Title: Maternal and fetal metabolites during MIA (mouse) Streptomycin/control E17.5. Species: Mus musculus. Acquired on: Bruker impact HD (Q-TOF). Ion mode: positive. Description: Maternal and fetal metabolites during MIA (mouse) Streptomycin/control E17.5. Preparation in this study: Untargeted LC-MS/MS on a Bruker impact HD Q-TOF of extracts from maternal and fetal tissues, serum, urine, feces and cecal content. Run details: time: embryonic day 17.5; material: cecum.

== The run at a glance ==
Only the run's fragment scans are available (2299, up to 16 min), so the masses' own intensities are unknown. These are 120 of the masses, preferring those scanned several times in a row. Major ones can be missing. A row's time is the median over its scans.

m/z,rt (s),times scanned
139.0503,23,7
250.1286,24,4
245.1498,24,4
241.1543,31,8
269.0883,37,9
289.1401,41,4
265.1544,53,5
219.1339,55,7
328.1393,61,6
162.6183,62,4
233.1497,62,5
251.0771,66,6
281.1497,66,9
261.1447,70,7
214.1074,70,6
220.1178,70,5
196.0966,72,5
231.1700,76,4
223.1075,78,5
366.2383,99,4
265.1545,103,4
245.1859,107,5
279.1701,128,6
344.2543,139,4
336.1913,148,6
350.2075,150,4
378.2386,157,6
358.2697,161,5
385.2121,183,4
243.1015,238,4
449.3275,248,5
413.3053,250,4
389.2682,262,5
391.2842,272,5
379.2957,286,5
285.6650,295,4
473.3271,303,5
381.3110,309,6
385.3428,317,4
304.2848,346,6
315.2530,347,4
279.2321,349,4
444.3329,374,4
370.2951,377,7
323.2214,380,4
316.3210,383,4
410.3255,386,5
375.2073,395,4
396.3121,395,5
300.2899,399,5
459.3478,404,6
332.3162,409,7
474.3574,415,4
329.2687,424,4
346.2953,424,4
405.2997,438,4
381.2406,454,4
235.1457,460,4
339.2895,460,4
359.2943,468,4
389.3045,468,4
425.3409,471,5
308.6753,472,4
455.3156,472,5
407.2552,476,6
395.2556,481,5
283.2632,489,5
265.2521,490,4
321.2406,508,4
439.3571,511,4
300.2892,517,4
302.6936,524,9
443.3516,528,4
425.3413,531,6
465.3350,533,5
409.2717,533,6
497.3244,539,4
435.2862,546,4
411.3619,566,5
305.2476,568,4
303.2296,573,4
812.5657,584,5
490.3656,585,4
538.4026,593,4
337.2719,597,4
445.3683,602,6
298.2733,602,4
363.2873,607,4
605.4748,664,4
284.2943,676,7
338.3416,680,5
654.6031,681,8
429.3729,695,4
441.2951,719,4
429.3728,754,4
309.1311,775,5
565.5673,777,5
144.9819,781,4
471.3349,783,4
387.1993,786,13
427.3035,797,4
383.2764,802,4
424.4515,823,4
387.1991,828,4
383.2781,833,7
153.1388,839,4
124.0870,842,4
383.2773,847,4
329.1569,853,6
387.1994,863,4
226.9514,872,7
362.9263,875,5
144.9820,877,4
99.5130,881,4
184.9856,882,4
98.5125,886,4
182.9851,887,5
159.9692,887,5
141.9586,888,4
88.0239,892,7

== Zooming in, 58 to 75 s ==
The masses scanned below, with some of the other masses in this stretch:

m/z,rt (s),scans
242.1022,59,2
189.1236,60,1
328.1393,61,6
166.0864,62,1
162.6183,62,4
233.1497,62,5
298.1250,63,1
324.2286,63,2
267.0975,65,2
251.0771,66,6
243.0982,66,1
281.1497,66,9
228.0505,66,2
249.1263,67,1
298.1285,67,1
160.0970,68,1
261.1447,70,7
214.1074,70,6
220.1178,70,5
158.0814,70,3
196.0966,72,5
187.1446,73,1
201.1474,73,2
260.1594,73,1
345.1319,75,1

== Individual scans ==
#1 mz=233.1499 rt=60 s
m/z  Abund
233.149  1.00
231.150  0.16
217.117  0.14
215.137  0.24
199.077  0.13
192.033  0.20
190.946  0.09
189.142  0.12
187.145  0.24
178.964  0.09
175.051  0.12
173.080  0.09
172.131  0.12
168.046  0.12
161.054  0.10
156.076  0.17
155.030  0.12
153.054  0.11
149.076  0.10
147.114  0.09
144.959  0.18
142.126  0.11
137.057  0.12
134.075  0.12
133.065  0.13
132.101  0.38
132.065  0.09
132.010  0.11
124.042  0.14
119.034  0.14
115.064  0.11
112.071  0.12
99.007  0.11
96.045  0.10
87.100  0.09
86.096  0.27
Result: C10H21N2O4+; most likely C10H20N2O4 as [M+H]+. No structure assigned.

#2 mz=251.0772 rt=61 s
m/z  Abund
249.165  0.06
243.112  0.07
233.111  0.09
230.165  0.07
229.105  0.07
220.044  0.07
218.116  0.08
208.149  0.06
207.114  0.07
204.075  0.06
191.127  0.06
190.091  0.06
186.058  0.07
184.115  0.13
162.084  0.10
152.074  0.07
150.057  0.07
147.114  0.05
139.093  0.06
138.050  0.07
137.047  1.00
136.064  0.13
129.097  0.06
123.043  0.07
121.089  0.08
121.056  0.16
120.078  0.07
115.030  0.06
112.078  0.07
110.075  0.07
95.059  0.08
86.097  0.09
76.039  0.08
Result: Tentative composition C10H11N4O4+. This ion alone may not settle the call. Estimated probability 0.73.
Annotated peaks:
137.047 C5H5N4O+ (C5H6O3 lost)
95.059 C5H7N2+ (C5H4N2O4 lost)
76.039 C2H6NO2+ (C8H5N3O2 lost)

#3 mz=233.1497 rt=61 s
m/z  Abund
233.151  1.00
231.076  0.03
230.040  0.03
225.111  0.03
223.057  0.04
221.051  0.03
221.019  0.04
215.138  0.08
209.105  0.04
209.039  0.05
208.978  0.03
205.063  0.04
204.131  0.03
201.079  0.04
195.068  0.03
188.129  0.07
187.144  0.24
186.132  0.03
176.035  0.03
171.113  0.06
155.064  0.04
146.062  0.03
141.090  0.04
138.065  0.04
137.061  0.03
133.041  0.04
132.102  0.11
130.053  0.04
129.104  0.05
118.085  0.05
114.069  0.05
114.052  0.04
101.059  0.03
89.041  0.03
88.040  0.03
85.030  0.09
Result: C10H21N2O4+; most likely C10H20N2O4 as [M+H]+. No structure assigned.

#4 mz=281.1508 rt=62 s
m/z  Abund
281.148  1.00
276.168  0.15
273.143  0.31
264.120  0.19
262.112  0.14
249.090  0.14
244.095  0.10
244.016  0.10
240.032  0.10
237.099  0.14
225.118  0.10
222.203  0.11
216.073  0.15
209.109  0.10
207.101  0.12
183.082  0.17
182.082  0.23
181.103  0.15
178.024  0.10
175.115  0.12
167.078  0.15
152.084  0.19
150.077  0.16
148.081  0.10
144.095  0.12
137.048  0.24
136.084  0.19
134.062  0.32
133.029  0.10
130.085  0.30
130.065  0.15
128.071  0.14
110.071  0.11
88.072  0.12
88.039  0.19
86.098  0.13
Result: Tentative composition C14H21N2O4+. This scan alone may not settle the call.

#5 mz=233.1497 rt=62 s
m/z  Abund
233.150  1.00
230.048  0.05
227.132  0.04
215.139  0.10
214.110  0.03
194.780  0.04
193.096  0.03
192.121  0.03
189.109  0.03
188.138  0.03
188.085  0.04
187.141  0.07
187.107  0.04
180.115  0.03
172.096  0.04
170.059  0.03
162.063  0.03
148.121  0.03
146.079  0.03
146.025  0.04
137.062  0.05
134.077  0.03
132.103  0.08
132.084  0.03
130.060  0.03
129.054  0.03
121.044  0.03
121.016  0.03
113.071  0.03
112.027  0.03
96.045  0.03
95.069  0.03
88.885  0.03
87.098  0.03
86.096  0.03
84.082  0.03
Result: C10H21N2O4+; most likely C10H20N2O4 as [M+H]+. No structure assigned.

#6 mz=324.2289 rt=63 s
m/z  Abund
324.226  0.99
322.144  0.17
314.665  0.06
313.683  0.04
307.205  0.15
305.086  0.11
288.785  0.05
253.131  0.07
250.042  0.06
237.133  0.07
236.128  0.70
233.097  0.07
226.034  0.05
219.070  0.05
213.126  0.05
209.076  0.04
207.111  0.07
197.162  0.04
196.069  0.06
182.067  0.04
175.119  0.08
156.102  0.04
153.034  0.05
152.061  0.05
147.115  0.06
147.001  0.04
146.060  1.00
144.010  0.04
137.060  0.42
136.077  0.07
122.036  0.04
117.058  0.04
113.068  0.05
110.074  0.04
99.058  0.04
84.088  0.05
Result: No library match. Ranked ion formulas (unconfirmed): C17H30N3O3+ 0.91. Top candidate: [M+H]+ of C17H29N3O3. Under C17H30N3O3+: fragments: 236.128 C13H18NO3+, 213.126 C15H17O+, 156.102 C8H14NO2+, 146.060 C9H8NO+, 137.060 C8H9O2+, 136.077 C8H10NO+.

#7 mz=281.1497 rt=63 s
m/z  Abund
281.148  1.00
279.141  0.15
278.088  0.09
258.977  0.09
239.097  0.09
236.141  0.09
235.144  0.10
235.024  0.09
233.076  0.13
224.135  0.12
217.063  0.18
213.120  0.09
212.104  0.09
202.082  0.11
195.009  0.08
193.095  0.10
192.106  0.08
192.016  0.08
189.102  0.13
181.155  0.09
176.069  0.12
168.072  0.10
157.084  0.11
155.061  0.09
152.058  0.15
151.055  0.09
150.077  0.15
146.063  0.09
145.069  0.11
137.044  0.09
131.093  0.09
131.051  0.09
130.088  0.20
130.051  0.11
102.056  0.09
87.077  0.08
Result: Tentative composition C14H21N2O4+. This scan alone may not settle the call.

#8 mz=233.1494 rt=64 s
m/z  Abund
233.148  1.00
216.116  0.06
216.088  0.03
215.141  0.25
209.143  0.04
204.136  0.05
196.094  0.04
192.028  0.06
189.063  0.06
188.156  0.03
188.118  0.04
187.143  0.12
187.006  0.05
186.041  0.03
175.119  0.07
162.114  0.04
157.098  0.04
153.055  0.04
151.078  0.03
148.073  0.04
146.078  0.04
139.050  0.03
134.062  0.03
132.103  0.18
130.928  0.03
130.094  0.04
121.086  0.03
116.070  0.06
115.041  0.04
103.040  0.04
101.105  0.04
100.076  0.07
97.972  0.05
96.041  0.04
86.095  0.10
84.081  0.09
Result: C10H21N2O4+; most likely C10H20N2O4 as [M+H]+. No structure assigned. Estimated probability 0.73.
Annotated peaks:
233.148 precursor
215.141 C10H19N2O3+ (H2O lost)
187.143 C9H19N2O2+ (CH2O2 lost)
157.098 C7H13N2O2+ (C3H8O2 lost)
132.103 C6H14NO2+ (C4H7NO2 lost)
121.086 C5H13O3+ (C5H8N2O lost)
116.070 C5H10NO2+ (C5H11NO2 lost)
103.040 C4H7O3+ (C6H14N2O lost)
100.076 C5H10NO+ (C5H11NO3 lost)
84.081 C5H10N+ (C5H11NO4 lost)

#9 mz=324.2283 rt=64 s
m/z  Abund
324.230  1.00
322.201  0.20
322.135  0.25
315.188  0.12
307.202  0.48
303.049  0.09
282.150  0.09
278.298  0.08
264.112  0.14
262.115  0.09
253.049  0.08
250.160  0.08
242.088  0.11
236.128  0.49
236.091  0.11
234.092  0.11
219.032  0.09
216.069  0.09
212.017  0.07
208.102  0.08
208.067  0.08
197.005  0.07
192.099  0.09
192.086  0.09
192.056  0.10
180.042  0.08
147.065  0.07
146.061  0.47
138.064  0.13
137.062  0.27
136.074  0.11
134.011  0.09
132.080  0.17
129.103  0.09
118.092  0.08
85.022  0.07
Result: Tentative composition C17H30N3O3+.

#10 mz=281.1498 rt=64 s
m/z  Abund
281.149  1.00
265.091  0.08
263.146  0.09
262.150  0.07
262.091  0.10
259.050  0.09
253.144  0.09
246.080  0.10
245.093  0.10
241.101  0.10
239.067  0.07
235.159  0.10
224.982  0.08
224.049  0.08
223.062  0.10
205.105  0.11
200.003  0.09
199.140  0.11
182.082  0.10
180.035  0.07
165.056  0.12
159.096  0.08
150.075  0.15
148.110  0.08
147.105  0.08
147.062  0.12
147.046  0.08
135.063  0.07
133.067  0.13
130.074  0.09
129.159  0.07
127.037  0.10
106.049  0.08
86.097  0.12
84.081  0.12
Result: Tentative composition C14H21N2O4+. This scan alone may not settle the call.

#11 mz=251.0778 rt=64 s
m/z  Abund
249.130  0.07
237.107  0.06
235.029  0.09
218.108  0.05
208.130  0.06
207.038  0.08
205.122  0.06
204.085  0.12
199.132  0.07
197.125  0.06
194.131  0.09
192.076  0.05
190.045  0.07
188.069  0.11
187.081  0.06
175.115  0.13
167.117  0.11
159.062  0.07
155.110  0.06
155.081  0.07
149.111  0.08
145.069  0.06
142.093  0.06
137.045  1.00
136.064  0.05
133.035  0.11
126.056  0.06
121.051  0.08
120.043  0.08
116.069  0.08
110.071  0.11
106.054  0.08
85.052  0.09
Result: Tentative composition C10H11N4O4+. Estimated probability 0.57.
Annotated peaks:
192.076 C9H10N3O2+ (CHNO2 lost)
155.081 C7H11N2O2+ (C3N2O2 lost)
137.045 C5H5N4O+ (C5H6O3 lost)
126.056 C6H8NO2+ (C4H3N3O2 lost)
121.051 C5H5N4+ (C5H6O4 lost)
110.071 C5H8N3+ (C5H3NO4 lost)

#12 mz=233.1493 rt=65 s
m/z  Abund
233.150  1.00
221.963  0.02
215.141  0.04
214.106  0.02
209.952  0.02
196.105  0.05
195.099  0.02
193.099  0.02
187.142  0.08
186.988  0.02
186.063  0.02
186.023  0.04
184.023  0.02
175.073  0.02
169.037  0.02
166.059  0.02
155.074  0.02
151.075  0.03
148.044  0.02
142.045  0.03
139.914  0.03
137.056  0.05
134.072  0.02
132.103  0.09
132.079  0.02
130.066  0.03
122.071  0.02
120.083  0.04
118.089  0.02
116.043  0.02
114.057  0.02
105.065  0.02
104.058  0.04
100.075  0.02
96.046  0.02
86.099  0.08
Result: C10H21N2O4+; most likely C10H20N2O4 as [M+H]+. No structure assigned.

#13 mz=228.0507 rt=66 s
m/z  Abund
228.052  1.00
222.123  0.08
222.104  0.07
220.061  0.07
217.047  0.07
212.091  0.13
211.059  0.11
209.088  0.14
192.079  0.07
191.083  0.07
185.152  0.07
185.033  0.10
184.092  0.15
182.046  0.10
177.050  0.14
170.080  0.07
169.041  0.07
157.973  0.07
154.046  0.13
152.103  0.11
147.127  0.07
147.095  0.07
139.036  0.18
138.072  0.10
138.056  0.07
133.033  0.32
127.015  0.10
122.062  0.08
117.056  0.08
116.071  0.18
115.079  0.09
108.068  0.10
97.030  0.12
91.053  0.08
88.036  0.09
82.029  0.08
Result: Composition C9H10NO6+; not identified further. This scan alone may not settle the call.

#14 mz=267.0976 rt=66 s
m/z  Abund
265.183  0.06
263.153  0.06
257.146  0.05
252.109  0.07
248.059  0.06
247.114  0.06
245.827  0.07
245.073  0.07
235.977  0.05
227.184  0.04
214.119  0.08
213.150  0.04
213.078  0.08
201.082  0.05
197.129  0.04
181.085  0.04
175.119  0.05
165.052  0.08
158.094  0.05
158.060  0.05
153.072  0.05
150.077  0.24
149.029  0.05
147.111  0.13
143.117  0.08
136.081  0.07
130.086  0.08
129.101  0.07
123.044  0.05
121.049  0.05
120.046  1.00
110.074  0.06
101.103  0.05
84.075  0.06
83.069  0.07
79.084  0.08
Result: Tentatively Aminobenzoyl-glutamate, Nc1ccc(C(=O)NC(CCC(=O)O)C(=O)O)cc1 (C12H14N2O5, [M+H]+). Estimated probability 0.57.
Annotated peaks:
181.085 C10H13O3+ (C2H2N2O2 lost)
165.052 C4H9N2O5+ (C8H6 lost)
158.060 C10H8NO+ (C2H7NO4 lost)
130.086 C6H12NO2+ (C6H3NO3 lost)
123.044 C7H7O2+ (C5H8N2O3 lost)
120.046 C7H6NO+ (C5H9NO4 lost)
Chance of each structure for C12H14N2O5 [M+H]+:
Aminobenzoyl-glutamate, Nc1ccc(C(=O)NC(CCC(=O)O)C(=O)O)cc1: 57%
other: 43%

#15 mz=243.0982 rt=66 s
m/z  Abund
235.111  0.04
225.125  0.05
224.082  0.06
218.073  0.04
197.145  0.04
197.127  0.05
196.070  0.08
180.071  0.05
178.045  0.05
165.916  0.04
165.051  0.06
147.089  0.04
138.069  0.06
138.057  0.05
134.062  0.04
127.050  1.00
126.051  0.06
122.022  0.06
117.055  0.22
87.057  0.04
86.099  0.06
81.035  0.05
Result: C10H15N2O5+; most likely C10H14N2O5 as [M+H]+. No structure assigned. Estimated probability 0.90.
Annotated peaks:
165.051 C4H9N2O5+ (C6H6 lost)
127.050 C5H7N2O2+ (C5H8O3 lost)
117.055 C5H9O3+ (C5H6N2O2 lost)
Chance of each structure for C10H14N2O5 [M+H]+:
Thymidine, Cc1cn(C2CC(O)C(CO)O2)c(=O)[nH]c1=O: 11%
Cc1cn(C2OCC(O)C2CO)c(=O)nc1O: 4%
other: 85%

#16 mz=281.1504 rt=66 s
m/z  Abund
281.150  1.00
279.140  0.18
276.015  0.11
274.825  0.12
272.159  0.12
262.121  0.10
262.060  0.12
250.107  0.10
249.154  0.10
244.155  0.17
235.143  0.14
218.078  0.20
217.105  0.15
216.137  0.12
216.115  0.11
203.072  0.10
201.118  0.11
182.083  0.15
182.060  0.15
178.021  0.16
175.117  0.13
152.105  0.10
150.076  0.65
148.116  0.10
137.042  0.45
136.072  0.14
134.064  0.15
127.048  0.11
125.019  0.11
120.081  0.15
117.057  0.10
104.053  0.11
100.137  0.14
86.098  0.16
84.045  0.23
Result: Tentative composition C14H21N2O4+. This scan alone may not settle the call.

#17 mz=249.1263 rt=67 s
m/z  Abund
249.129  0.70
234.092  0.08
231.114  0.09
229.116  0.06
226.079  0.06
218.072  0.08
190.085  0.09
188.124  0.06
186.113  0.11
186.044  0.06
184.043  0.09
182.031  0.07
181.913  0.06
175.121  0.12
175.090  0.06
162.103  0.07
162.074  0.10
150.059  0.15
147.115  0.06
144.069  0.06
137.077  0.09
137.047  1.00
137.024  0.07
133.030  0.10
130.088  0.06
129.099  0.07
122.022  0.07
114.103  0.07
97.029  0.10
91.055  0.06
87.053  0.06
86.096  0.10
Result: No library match. No confident formula. Low-mass fragments fit 91.055 C7H7+, 86.096 C5H12N+.

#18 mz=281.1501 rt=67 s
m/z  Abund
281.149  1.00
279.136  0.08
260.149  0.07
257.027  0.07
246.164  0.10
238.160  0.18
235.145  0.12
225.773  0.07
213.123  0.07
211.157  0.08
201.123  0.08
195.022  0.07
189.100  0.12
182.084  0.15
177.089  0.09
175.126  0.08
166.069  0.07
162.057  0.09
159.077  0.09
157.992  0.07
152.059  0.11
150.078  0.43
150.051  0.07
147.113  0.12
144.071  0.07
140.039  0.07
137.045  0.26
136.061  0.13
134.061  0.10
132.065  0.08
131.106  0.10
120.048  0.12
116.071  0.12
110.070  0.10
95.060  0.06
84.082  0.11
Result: Tentative composition C14H21N2O4+. This scan alone may not settle the call.

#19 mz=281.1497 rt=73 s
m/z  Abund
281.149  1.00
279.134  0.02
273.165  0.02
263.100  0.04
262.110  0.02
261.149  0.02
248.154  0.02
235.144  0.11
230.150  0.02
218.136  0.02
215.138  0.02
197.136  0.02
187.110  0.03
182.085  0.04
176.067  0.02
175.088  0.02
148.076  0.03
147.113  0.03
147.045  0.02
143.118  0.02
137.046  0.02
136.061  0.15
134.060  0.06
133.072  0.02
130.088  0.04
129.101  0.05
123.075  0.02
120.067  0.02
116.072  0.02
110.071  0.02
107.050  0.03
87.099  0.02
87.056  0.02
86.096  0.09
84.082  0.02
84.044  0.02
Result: C14H21N2O4+; most likely C14H20N2O4 as [M+H]+. No structure assigned. This scan alone may not settle the call. Estimated probability 0.77.
Annotated peaks:
281.149 precursor
235.144 C13H19N2O2+ (CH2O2 lost)
215.138 C10H19N2O3+ (C4H2O lost)
187.110 C13H15O+ (CH6N2O3 lost)
175.088 C10H11N2O+ (C4H10O3 lost)
148.076 C9H10NO+ (C5H11NO3 lost)
147.113 C6H15N2O2+ (C8H6O2 lost)
147.045 C9H7O2+ (C5H14N2O2 lost)
143.118 C7H15N2O+ (C7H6O3 lost)
136.061 C4H10NO4+ (C10H11N lost)
134.060 C8H8NO+ (C6H13NO3 lost)
129.101 C6H13N2O+ (C8H8O3 lost)
120.067 C4H10NO3+ (C10H11NO lost)
116.072 C5H10NO2+ (C9H11NO2 lost)
107.050 C7H7O+ (C7H14N2O3 lost)
87.056 C3H7N2O+ (C11H14O3 lost)
86.096 C5H12N+ (C9H9NO4 lost)
84.044 C4H6NO+ (C10H15NO3 lost)
Chance of each structure for C14H20N2O4 [M+H]+:
2-(5-aminopentanoylamino)-3-(4-hydroxyphenyl)propanoic acid, NCCCCC(=O)NC(Cc1ccc(O)cc1)C(=O)O: 13%
Val-Tyr, CC(C)C(N)C(=O)NC(Cc1ccc(O)cc1)C(=O)O: 5%
2-(3-aminopentanoylamino)-3-(4-hydroxyphenyl)propanoic acid, CCC(N)CC(=O)NC(Cc1ccc(O)cc1)C(=O)O: 5%
CCNCCC(=O)NC(Cc1ccc(O)cc1)C(=O)O: 4%
2-(4-aminopentanoylamino)-3-(4-hydroxyphenyl)propanoic acid, CC(N)CCC(=O)NC(Cc1ccc(O)cc1)C(=O)O: 4%
other: 69%

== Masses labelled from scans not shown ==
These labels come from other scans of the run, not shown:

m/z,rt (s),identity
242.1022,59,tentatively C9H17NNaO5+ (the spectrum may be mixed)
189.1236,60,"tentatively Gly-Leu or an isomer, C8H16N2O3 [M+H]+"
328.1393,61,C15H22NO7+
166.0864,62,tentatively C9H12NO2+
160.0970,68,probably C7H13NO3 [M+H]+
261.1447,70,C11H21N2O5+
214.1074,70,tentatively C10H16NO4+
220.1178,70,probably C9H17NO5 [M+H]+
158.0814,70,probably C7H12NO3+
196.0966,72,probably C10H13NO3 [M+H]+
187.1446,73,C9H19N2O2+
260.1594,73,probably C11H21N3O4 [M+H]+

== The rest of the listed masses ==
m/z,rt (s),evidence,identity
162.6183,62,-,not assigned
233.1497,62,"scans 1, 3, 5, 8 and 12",probably C10H20N2O4 [M+H]+
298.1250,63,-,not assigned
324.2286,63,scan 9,tentatively C17H30N3O3+
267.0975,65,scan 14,"tentatively Aminobenzoyl-glutamate, C12H14N2O5 [M+H]+"
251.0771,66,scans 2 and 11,tentatively C10H11N4O4+
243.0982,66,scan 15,probably C10H14N2O5 [M+H]+
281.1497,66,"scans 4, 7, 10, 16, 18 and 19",probably C14H20N2O4 [M+H]+
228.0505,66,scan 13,probably C9H10NO6+
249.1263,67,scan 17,not assigned
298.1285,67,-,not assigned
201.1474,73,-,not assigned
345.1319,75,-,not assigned